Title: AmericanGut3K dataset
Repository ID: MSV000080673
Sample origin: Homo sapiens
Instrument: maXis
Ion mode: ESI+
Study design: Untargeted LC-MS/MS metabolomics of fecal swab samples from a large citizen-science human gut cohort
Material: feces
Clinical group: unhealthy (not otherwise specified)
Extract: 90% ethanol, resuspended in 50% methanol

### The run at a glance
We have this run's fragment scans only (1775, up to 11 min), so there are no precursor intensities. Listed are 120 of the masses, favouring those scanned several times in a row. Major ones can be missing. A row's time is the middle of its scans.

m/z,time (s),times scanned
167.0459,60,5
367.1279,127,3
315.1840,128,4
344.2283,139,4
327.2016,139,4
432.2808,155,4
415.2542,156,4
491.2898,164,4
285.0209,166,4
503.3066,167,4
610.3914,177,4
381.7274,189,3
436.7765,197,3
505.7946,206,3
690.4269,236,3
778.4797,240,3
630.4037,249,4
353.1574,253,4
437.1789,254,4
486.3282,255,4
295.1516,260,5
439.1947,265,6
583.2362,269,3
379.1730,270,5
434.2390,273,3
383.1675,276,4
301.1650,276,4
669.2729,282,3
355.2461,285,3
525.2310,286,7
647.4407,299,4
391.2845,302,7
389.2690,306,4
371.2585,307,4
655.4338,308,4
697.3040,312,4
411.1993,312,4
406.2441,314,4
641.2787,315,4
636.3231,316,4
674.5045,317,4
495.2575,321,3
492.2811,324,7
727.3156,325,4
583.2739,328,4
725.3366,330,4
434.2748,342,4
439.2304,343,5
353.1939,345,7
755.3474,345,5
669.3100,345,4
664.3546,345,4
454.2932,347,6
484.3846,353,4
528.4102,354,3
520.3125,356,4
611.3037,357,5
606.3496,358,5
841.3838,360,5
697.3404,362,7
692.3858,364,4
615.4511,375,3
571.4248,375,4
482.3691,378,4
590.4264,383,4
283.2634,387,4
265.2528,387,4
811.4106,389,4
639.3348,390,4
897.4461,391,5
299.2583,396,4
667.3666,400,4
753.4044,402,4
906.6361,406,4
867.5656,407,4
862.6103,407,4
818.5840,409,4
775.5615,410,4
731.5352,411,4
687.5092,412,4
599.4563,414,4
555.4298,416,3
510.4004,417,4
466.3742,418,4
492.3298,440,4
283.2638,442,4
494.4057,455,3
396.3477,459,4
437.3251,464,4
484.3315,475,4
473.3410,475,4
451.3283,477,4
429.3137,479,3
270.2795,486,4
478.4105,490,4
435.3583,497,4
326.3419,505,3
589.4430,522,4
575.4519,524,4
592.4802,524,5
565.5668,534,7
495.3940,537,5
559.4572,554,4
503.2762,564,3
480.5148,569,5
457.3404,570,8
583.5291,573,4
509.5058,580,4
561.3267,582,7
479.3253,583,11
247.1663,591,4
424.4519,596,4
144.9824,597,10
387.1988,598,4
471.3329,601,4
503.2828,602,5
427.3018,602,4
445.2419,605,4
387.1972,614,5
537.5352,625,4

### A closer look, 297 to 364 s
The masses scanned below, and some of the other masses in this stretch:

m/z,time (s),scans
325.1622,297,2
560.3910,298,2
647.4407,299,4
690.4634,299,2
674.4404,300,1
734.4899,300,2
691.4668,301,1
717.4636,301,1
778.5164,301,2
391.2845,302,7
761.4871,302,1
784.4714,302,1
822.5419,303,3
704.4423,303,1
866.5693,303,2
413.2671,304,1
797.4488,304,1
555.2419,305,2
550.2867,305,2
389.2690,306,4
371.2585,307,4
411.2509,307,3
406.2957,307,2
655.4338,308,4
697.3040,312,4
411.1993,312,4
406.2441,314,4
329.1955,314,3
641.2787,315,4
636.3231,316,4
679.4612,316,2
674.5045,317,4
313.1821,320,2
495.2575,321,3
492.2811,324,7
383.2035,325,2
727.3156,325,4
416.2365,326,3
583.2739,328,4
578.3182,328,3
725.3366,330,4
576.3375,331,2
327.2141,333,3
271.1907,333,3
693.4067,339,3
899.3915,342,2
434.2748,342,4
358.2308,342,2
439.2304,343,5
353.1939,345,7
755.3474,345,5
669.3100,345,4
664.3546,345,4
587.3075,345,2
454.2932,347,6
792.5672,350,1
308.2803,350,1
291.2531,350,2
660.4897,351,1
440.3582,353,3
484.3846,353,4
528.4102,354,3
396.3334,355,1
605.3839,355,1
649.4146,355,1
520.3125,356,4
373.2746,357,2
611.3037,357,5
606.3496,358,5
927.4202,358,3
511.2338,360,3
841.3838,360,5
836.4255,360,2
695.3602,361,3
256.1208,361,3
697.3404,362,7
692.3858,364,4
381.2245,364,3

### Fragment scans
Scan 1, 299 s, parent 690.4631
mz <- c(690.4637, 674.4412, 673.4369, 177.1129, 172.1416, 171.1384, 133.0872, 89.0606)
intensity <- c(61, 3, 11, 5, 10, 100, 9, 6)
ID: Likely CCCCCCCC(=O)OCCOCCOCCOCCOCCOCCOCCOCCOCCOCCOCCOCCO (C32H64O14, [M+NH4]+).
Chance of each structure for C32H64O14 [M+NH4]+: 0.78 CCCCCCCC(=O)OCCOCCOCCOCCOCCOCCOCCOCCOCCOCCOCCOCCO; 0.22 other
Fragment ions: m/z 690.4637 precursor; m/z 673.4369 C32H65O14+ loss of NH3; m/z 171.1384 C10H19O2+ from *CCOC(=O)CCCCCCC

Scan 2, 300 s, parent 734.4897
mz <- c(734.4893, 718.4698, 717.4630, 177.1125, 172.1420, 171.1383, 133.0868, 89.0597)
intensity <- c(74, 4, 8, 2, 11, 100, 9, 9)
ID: Likely CCCCCCCC(=O)OCCOCCOCCOCCOCCOCCOCCOCCOCCOCCOCCOCCOCCO (C34H68O15, [M+NH4]+).
Chance of each structure for C34H68O15 [M+NH4]+: 0.74 CCCCCCCC(=O)OCCOCCOCCOCCOCCOCCOCCOCCOCCOCCOCCOCCOCCO; 0.04 CCCCC(CC)C(=O)OCCOCCOCCOCCOCCOCCOCCOCCOCCOCCOCCOCCOCCO; 0.22 other
Fragment ions: m/z 734.4893 precursor; m/z 717.4630 C34H69O15+ loss of NH3; m/z 171.1383 C10H19O2+ from *CCOC(=O)CCCCCCC; m/z 89.0597 C4H9O2+ from *CCOCCO

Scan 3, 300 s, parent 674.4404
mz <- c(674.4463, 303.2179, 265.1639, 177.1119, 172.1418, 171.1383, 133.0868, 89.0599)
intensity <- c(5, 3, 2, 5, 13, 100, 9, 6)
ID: Fragments with one fitting formula: 171.1383 C10H19O2+, 89.0599 C4H9O2+.

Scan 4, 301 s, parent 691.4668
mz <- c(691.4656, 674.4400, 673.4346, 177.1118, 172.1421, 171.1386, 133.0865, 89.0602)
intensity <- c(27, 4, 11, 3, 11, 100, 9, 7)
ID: Likely CCCCCCCC(=O)OCCOCCOCCOCCOCCOCCOCCOCCOCCOCCOCCOCCO (C32H64O14, [M+NH4]+). The selected precursor is its M+1 isotope peak.

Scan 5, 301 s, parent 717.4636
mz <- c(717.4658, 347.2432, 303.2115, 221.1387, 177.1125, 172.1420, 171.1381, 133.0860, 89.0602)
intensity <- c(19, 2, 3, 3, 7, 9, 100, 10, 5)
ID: Appears at about the same time as scan 2, and the two masses fit one molecule, C34H68O15, as [M+NH4]+ there and [M+H]+ here. Likely CCCCCCCC(=O)OCCOCCOCCOCCOCCOCCOCCOCCOCCOCCOCCOCCOCCO (C34H68O15, [M+H]+). Likely class: Fatty Acyls.
Chance of each structure for C34H68O15 [M+H]+: 0.75 CCCCCCCC(=O)OCCOCCOCCOCCOCCOCCOCCOCCOCCOCCOCCOCCOCCO; 0.25 other
Fragment ions: m/z 717.4658 precursor; m/z 171.1381 C10H19O2+ from *CCOC(=O)CCCCCCC; m/z 89.0602 C4H9O2+ from *CCOCCO

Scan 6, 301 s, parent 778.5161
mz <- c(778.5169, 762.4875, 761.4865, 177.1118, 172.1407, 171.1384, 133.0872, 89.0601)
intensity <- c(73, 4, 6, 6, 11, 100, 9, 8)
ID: Likely CCCCCCCC(=O)OCCOCCOCCOCCOCCOCCOCCOCCOCCOCCOCCOCCOCCOCCO (C36H72O16, [M+NH4]+).
Chance of each structure for C36H72O16 [M+NH4]+: 0.72 CCCCCCCC(=O)OCCOCCOCCOCCOCCOCCOCCOCCOCCOCCOCCOCCOCCOCCO; 0.04 CCCCC(CC)C(=O)OCCOCCOCCOCCOCCOCCOCCOCCOCCOCCOCCOCCOCCOCCO; 0.24 other
Fragment ions: m/z 778.5169 precursor; m/z 761.4865 C36H73O16+ loss of NH3; m/z 171.1384 C10H19O2+ from *CCOC(=O)CCCCCCC; m/z 89.0601 C4H9O2+ from *CCOCCO

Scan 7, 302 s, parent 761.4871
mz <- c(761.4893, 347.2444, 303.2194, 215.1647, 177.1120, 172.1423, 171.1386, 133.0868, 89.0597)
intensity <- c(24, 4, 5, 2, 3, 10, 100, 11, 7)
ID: Elutes with scan 6, and the two masses fit one molecule, C36H72O16, as [M+NH4]+ there and [M+H]+ here. Tentatively CCCCCCCC(=O)OCCOCCOCCOCCOCCOCCOCCOCCOCCOCCOCCOCCOCCOCCO (C36H72O16, [M+H]+).
Chance of each structure for C36H72O16 [M+H]+: 0.70 CCCCCCCC(=O)OCCOCCOCCOCCOCCOCCOCCOCCOCCOCCOCCOCCOCCOCCO; 0.06 CCCCC(CC)C(=O)OCCOCCOCCOCCOCCOCCOCCOCCOCCOCCOCCOCCOCCOCCO; 0.24 other
Fragment ions: m/z 761.4893 precursor; m/z 171.1386 C10H19O2+; m/z 89.0597 C4H9O2+

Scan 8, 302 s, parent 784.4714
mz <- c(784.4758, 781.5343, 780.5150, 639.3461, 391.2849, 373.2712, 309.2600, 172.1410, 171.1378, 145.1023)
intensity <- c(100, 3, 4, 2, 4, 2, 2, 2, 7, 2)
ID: Tentative composition C36H72NaO16+. The selected precursor is its M+1 isotope peak.

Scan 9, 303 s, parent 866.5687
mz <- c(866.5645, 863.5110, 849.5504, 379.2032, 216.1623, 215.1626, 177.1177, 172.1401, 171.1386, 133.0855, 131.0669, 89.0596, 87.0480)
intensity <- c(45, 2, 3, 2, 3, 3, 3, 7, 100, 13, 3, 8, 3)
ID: Likely CCCCCCCC(=O)OCCOCCOCCOCCOCCOCCOCCOCCOCCOCCOCCOCCOCCOCCOCCOCCO (C40H80O18, [M+NH4]+).
Chance of each structure for C40H80O18 [M+NH4]+: 0.70 CCCCCCCC(=O)OCCOCCOCCOCCOCCOCCOCCOCCOCCOCCOCCOCCOCCOCCOCCOCCO; 0.30 other
Fragment ions: m/z 866.5645 precursor; m/z 171.1386 C10H19O2+ from *CCOC(=O)CCCCCCC; m/z 89.0596 C4H9O2+ from *CCOCCO

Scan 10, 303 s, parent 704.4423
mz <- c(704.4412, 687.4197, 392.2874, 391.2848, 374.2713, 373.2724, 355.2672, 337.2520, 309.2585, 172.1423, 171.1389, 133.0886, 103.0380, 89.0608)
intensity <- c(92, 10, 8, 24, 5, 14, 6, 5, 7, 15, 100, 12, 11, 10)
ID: Composition C32H66NO15+; not identified further. A better scan would help confirm this.

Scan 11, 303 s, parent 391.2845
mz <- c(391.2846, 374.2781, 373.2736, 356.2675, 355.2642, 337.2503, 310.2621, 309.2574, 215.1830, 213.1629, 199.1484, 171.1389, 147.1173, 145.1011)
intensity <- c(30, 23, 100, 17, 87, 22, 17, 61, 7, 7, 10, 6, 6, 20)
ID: [M+H]+ of C24H38O4. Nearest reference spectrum 12-Ketolithocholic acid, CC(CCC(=O)O)C1CCC2C3CCC4CC(O)CCC4(C)C3CC(=O)C12C; the fit is partial, so an isomer is as likely.
Fragment ions: m/z 391.2846 precursor; m/z 373.2736 C24H37O3+ loss of H2O; m/z 355.2642 C24H35O2+ loss of 2 H2O; m/z 337.2503 C24H33O+ loss of 3 H2O; m/z 309.2574 C23H33+; m/z 213.1629 C16H21+; m/z 199.1484 C15H19+; m/z 145.1011 C11H13+

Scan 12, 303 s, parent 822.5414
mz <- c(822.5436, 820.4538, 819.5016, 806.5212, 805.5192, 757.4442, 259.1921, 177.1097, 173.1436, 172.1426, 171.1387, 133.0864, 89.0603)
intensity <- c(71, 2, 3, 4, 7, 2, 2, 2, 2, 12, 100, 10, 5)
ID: Tentative composition C38H80NO17+. This ion alone may not settle the call.

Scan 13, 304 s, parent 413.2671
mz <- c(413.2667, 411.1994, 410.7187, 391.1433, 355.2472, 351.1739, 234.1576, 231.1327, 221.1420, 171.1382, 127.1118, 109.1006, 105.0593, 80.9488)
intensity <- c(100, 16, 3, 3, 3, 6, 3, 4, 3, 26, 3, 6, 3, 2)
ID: Elutes with scan 11, and the two masses fit one molecule, C24H38O4, as [M+H]+ there and [M+Na]+ here. That would make the ion C24H38NaO4+.

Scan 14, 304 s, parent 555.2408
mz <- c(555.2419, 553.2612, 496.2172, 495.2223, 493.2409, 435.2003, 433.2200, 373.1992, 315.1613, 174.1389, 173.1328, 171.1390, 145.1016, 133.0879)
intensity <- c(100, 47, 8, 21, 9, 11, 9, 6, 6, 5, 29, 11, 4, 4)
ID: Tentative composition C25H40NaO12+. This ion alone may not settle the call.
Fragment ions: m/z 555.2419 precursor; m/z 495.2223 C25H35O10+; m/z 493.2409 C24H38NaO9+ loss of CH2O3; m/z 173.1328 C13H17+; m/z 145.1016 C11H13+

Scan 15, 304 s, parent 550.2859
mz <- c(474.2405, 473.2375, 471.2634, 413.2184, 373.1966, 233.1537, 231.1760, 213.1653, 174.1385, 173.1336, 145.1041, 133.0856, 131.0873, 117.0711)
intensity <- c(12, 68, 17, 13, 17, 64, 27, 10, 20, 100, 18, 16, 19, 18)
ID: Tentative composition C25H44NO12+. A better scan would help confirm this.

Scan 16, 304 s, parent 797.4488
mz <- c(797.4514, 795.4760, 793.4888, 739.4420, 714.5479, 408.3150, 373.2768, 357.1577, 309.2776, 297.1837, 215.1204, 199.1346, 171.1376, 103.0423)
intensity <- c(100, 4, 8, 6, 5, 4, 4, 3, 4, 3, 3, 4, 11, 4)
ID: Composition C36H70NaO17+; not identified further. This ion alone may not settle the call.

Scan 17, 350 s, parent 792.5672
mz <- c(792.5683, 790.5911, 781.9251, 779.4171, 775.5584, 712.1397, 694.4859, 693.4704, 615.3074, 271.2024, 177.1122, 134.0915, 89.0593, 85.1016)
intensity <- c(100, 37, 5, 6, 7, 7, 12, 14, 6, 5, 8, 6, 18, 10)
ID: Fragments with one fitting formula: 89.0593 C4H9O2+, 85.1016 C6H13+.

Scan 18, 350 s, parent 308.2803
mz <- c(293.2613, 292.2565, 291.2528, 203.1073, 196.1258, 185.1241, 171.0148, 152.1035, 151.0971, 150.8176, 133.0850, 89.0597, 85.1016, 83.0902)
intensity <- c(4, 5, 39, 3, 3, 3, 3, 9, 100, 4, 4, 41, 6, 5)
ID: Tentative composition C16H38NO4+. This ion alone may not settle the call.
Fragment ions: m/z 291.2528 C16H35O4+ loss of NH3; m/z 151.0971 C6H15O4+; m/z 85.1016 C6H13+

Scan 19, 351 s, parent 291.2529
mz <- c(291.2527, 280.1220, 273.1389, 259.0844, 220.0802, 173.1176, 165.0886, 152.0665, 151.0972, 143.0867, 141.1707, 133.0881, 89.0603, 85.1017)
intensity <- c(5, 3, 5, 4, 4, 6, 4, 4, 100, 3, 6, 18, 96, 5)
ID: Ion C16H35O4+, likely [M+H]+ of C16H34O4; structure open. A better scan would help confirm this.
Chance of each structure for C16H34O4 [M+H]+: 0.24 2-[2-(2-decoxyethoxy)ethoxy]ethanol, CCCCCCCCCCOCCOCCOCCO; 0.76 other
Fragment ions: m/z 291.2527 precursor; m/z 151.0972 C6H15O4+; m/z 85.1017 C6H13+

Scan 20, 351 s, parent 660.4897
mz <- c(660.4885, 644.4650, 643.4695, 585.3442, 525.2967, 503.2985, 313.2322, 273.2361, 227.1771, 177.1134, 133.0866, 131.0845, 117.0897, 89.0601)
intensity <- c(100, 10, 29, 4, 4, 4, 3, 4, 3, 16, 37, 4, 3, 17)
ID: Tentative composition C32H70NO12+.
Fragment ions: m/z 660.4885 precursor; m/z 131.0845 C10H11+; m/z 117.0897 C6H13O2+; m/z 89.0601 C4H9O2+

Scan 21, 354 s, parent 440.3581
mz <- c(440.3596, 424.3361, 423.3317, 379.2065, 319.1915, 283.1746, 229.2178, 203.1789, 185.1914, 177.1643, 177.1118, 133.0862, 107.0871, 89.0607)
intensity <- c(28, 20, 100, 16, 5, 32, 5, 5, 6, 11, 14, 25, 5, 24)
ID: [M+NH4]+ of C22H46O7; a weak lead is CCCCCCCCCCOCCOCCOCCOCCOCCOCCO or something close to it. Likely class: Organooxygen compounds.
Fragment ions: m/z 440.3596 precursor; m/z 423.3317 C22H47O7+ loss of NH3; m/z 283.1746 C12H27O7+; m/z 203.1789 C15H23+; m/z 177.1643 C13H21+

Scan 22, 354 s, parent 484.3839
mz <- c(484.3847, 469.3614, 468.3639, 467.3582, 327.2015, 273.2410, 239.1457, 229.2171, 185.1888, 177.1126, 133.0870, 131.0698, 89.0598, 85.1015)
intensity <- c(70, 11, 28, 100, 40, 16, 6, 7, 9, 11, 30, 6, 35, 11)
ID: [M+NH4]+ of C24H50O8; a weak lead is CCCCCCCCCCOCCOCCOCCOCCOCCOCCOCCO or something close to it.
Fragment ions: m/z 484.3847 precursor; m/z 467.3582 C24H51O8+ loss of NH3; m/z 327.2015 C14H31O8+; m/z 229.2171 C14H29O2+; m/z 185.1888 C12H25O+; m/z 131.0698 C6H11O3+; m/z 89.0598 C4H9O2+; m/z 85.1015 C6H13+

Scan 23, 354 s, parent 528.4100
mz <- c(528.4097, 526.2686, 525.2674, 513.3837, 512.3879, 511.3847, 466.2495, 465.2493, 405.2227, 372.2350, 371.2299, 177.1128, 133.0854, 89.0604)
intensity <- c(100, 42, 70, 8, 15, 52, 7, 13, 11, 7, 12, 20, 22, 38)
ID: Ion C26H58NO9+, likely [M+NH4]+ of C26H54O9; structure open.

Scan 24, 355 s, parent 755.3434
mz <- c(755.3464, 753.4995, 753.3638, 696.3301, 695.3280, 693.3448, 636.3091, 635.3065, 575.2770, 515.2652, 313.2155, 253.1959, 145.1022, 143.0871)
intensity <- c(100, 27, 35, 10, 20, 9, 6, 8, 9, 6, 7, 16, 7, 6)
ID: Tentative composition C35H56NaO16+. This ion alone may not settle the call.

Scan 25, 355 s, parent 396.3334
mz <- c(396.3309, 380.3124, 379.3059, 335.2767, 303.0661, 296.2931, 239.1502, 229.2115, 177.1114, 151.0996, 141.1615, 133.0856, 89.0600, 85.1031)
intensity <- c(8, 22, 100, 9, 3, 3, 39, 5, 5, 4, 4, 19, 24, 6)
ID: [M+NH4]+ of C20H42O6; a weak lead is 2-[2-[2-[2-(2-decoxyethoxy)ethoxy]ethoxy]ethoxy]ethanol, CCCCCCCCCCOCCOCCOCCOCCOCCO or something close to it.
Chance of each structure for C20H42O6 [M+NH4]+: 0.35 2-[2-[2-[2-(2-decoxyethoxy)ethoxy]ethoxy]ethoxy]ethanol, CCCCCCCCCCOCCOCCOCCOCCOCCO; 0.11 CC(C)CCCCCCCOCCOCCOCCOCCOCCO; 0.05 CCCCCCC(C)CCOCCOCCOCCOCCOCCO; 0.05 CCCCC(C)CCCCOCCOCCOCCOCCOCCO; 0.05 CCCCCCCC(C)COCCOCCOCCOCCOCCO; 0.39 other
Fragment ions: m/z 396.3309 precursor; m/z 379.3059 C20H43O6+ loss of NH3; m/z 335.2767 C18H39O5+ loss of C2H7NO; m/z 89.0600 C4H9O2+

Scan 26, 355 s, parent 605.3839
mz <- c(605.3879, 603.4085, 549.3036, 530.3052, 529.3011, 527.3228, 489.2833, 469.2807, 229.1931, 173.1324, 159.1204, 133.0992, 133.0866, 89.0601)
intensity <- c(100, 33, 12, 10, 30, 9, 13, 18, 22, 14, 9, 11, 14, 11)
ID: Tentative composition C29H58NaO11+. This ion alone may not settle the call.

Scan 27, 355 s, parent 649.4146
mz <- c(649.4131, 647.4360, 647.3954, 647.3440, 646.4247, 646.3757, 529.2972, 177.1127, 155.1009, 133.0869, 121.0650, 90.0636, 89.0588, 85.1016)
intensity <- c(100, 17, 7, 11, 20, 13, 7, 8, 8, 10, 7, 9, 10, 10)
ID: Composition C31H62NaO12+; not identified further. This ion alone may not settle the call.

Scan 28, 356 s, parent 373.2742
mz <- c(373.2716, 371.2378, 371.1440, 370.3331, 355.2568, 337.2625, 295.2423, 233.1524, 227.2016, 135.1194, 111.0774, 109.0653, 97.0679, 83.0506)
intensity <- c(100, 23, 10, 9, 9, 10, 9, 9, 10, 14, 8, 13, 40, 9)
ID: Tentative composition C24H37O3+.

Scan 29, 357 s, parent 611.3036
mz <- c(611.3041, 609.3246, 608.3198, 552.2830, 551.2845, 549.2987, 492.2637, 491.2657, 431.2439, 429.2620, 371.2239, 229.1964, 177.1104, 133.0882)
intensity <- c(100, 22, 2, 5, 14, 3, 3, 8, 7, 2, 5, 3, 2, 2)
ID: Tentative composition C29H48NaO12+. A better scan would help confirm this.

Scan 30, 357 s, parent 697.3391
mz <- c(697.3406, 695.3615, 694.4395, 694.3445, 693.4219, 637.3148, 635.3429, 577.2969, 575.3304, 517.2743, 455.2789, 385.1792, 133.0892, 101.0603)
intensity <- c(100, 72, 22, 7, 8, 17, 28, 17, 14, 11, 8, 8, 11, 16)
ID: Tentative composition C33H54NaO14+. A better scan would help confirm this.

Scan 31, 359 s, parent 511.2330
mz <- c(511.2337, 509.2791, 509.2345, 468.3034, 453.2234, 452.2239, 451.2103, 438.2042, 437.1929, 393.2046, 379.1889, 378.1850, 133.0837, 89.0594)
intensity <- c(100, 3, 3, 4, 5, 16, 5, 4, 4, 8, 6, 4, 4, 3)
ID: Mass differences fit C2H4O2 to 451.2103, C5H8O4 to 379.1889. Fragments with one fitting formula: 89.0594 C4H9O2+.

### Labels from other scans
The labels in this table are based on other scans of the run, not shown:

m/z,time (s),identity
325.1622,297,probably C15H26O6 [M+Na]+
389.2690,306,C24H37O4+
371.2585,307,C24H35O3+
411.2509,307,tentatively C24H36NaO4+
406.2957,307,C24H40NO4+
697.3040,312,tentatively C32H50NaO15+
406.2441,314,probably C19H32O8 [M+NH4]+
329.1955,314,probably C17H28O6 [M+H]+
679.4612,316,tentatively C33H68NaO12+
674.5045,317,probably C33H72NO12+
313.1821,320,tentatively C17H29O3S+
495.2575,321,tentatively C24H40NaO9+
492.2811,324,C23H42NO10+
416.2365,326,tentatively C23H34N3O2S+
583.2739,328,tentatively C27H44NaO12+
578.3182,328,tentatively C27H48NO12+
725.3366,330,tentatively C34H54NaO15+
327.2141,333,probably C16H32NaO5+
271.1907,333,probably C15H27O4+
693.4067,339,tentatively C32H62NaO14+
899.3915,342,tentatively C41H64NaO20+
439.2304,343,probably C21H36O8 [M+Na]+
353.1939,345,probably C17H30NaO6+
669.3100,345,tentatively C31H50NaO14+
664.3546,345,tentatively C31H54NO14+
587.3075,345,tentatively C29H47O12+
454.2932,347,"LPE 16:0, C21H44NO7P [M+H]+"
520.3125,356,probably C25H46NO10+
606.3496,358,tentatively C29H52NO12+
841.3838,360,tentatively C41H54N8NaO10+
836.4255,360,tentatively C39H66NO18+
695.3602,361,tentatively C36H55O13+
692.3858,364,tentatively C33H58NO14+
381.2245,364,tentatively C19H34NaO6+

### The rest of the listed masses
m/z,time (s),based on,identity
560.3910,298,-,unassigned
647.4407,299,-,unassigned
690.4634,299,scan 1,"likely CCCCCCCC(=O)OCCOCCOCCOCCOCCOCCOCCOCCOCCOCCOCCOCCO, C32H64O14 [M+NH4]+, usually a lab contaminant"
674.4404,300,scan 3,unassigned
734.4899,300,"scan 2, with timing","probably [M+NH4]+ of the molecule that gives 717.4636 (C34H68O15), usually a lab contaminant"
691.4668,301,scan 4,perhaps an isotope peak of C32H68NO14+
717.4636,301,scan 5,"likely CCCCCCCC(=O)OCCOCCOCCOCCOCCOCCOCCOCCOCCOCCOCCOCCOCCO, C34H68O15 [M+H]+, usually a lab contaminant"
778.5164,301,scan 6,"likely CCCCCCCC(=O)OCCOCCOCCOCCOCCOCCOCCOCCOCCOCCOCCOCCOCCOCCO, C36H72O16 [M+NH4]+, usually a lab contaminant"
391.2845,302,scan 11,"tentatively 12-Ketolithocholic acid or an isomer, C24H38O4 [M+H]+"
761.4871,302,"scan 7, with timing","probably [M+H]+ of the molecule that gives 778.5164 (C36H72O16), usually a lab contaminant"
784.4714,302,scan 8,perhaps an isotope peak of C36H72NaO16+
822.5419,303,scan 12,"tentatively C38H80NO17+, in a PEG-type series, so probably a contaminant"
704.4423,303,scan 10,probably C32H66NO15+
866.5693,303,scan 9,"likely CCCCCCCC(=O)OCCOCCOCCOCCOCCOCCOCCOCCOCCOCCOCCOCCOCCOCCOCCOCCO, C40H80O18 [M+NH4]+, usually a lab contaminant"
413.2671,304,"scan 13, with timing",probably [M+Na]+ of the molecule that gives 391.2845 (tentatively 12-Ketolithocholic acid or an isomer)
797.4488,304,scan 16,probably C36H70NaO17+
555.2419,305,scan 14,tentatively C25H40NaO12+
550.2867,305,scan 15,tentatively C25H44NO12+
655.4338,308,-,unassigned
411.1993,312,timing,probably [M+Na]+ of the molecule that gives 406.2441 (C19H32O8)
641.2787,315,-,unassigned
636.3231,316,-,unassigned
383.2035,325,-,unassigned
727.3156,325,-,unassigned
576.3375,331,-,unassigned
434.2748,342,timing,probably [M+NH4]+ of the molecule that gives 439.2304 (C21H36O8)
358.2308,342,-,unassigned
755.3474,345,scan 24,tentatively C35H56NaO16+
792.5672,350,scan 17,unassigned
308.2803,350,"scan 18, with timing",probably [M+NH4]+ of the molecule that gives 291.2531 (C16H34O4)
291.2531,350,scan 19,probably C16H34O4 [M+H]+
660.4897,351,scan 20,tentatively C32H70NO12+
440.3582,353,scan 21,"tentatively CCCCCCCCCCOCCOCCOCCOCCOCCOCCO or an isomer, C22H46O7 [M+NH4]+, usually a lab contaminant"
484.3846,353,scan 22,"tentatively CCCCCCCCCCOCCOCCOCCOCCOCCOCCOCCO or an isomer, C24H50O8 [M+NH4]+, usually a lab contaminant"
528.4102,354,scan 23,"probably C26H54O9 [M+NH4]+, in a PEG-type series, so probably a contaminant"
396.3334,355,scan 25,"tentatively 2-[2-[2-[2-(2-decoxyethoxy)ethoxy]ethoxy]ethoxy]ethanol or an isomer, C20H42O6 [M+NH4]+, usually a lab contaminant"
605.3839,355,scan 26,tentatively C29H58NaO11+
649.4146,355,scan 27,probably C31H62NaO12+
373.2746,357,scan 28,tentatively C24H37O3+
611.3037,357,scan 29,tentatively C29H48NaO12+
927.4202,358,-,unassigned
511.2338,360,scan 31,unassigned
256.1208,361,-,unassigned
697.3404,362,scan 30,tentatively C33H54NaO14+

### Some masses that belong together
- At 301 s, 2 masses probably come from one molecule, likely CCCCCCCC(=O)OCCOCCOCCOCCOCCOCCOCCOCCOCCOCCOCCOCCOCCO (C34H68O15), usually a lab contaminant: 717.4636 [M+H]+ and 734.4899 [M+NH4]+.
- At 301 s, 2 masses probably come from one molecule, likely CCCCCCCC(=O)OCCOCCOCCOCCOCCOCCOCCOCCOCCOCCOCCOCCOCCOCCO (C36H72O16), usually a lab contaminant: 778.5164 [M+NH4]+ and 761.4871 [M+H]+.
- At 302 s, 2 masses probably come from one molecule, tentatively 12-Ketolithocholic acid or an isomer (C24H38O4): 391.2845 [M+H]+ and 413.2671 [M+Na]+.
- At 314 s, 2 masses probably come from one molecule, C19H32O8: 406.2441 [M+NH4]+ and 411.1993 [M+Na]+.
- At 343 s, 2 masses probably come from one molecule, C21H36O8: 439.2304 [M+Na]+ and 434.2748 [M+NH4]+.
- At 350 s, 2 masses probably come from one molecule, C16H34O4: 291.2531 [M+H]+ and 308.2803 [M+NH4]+.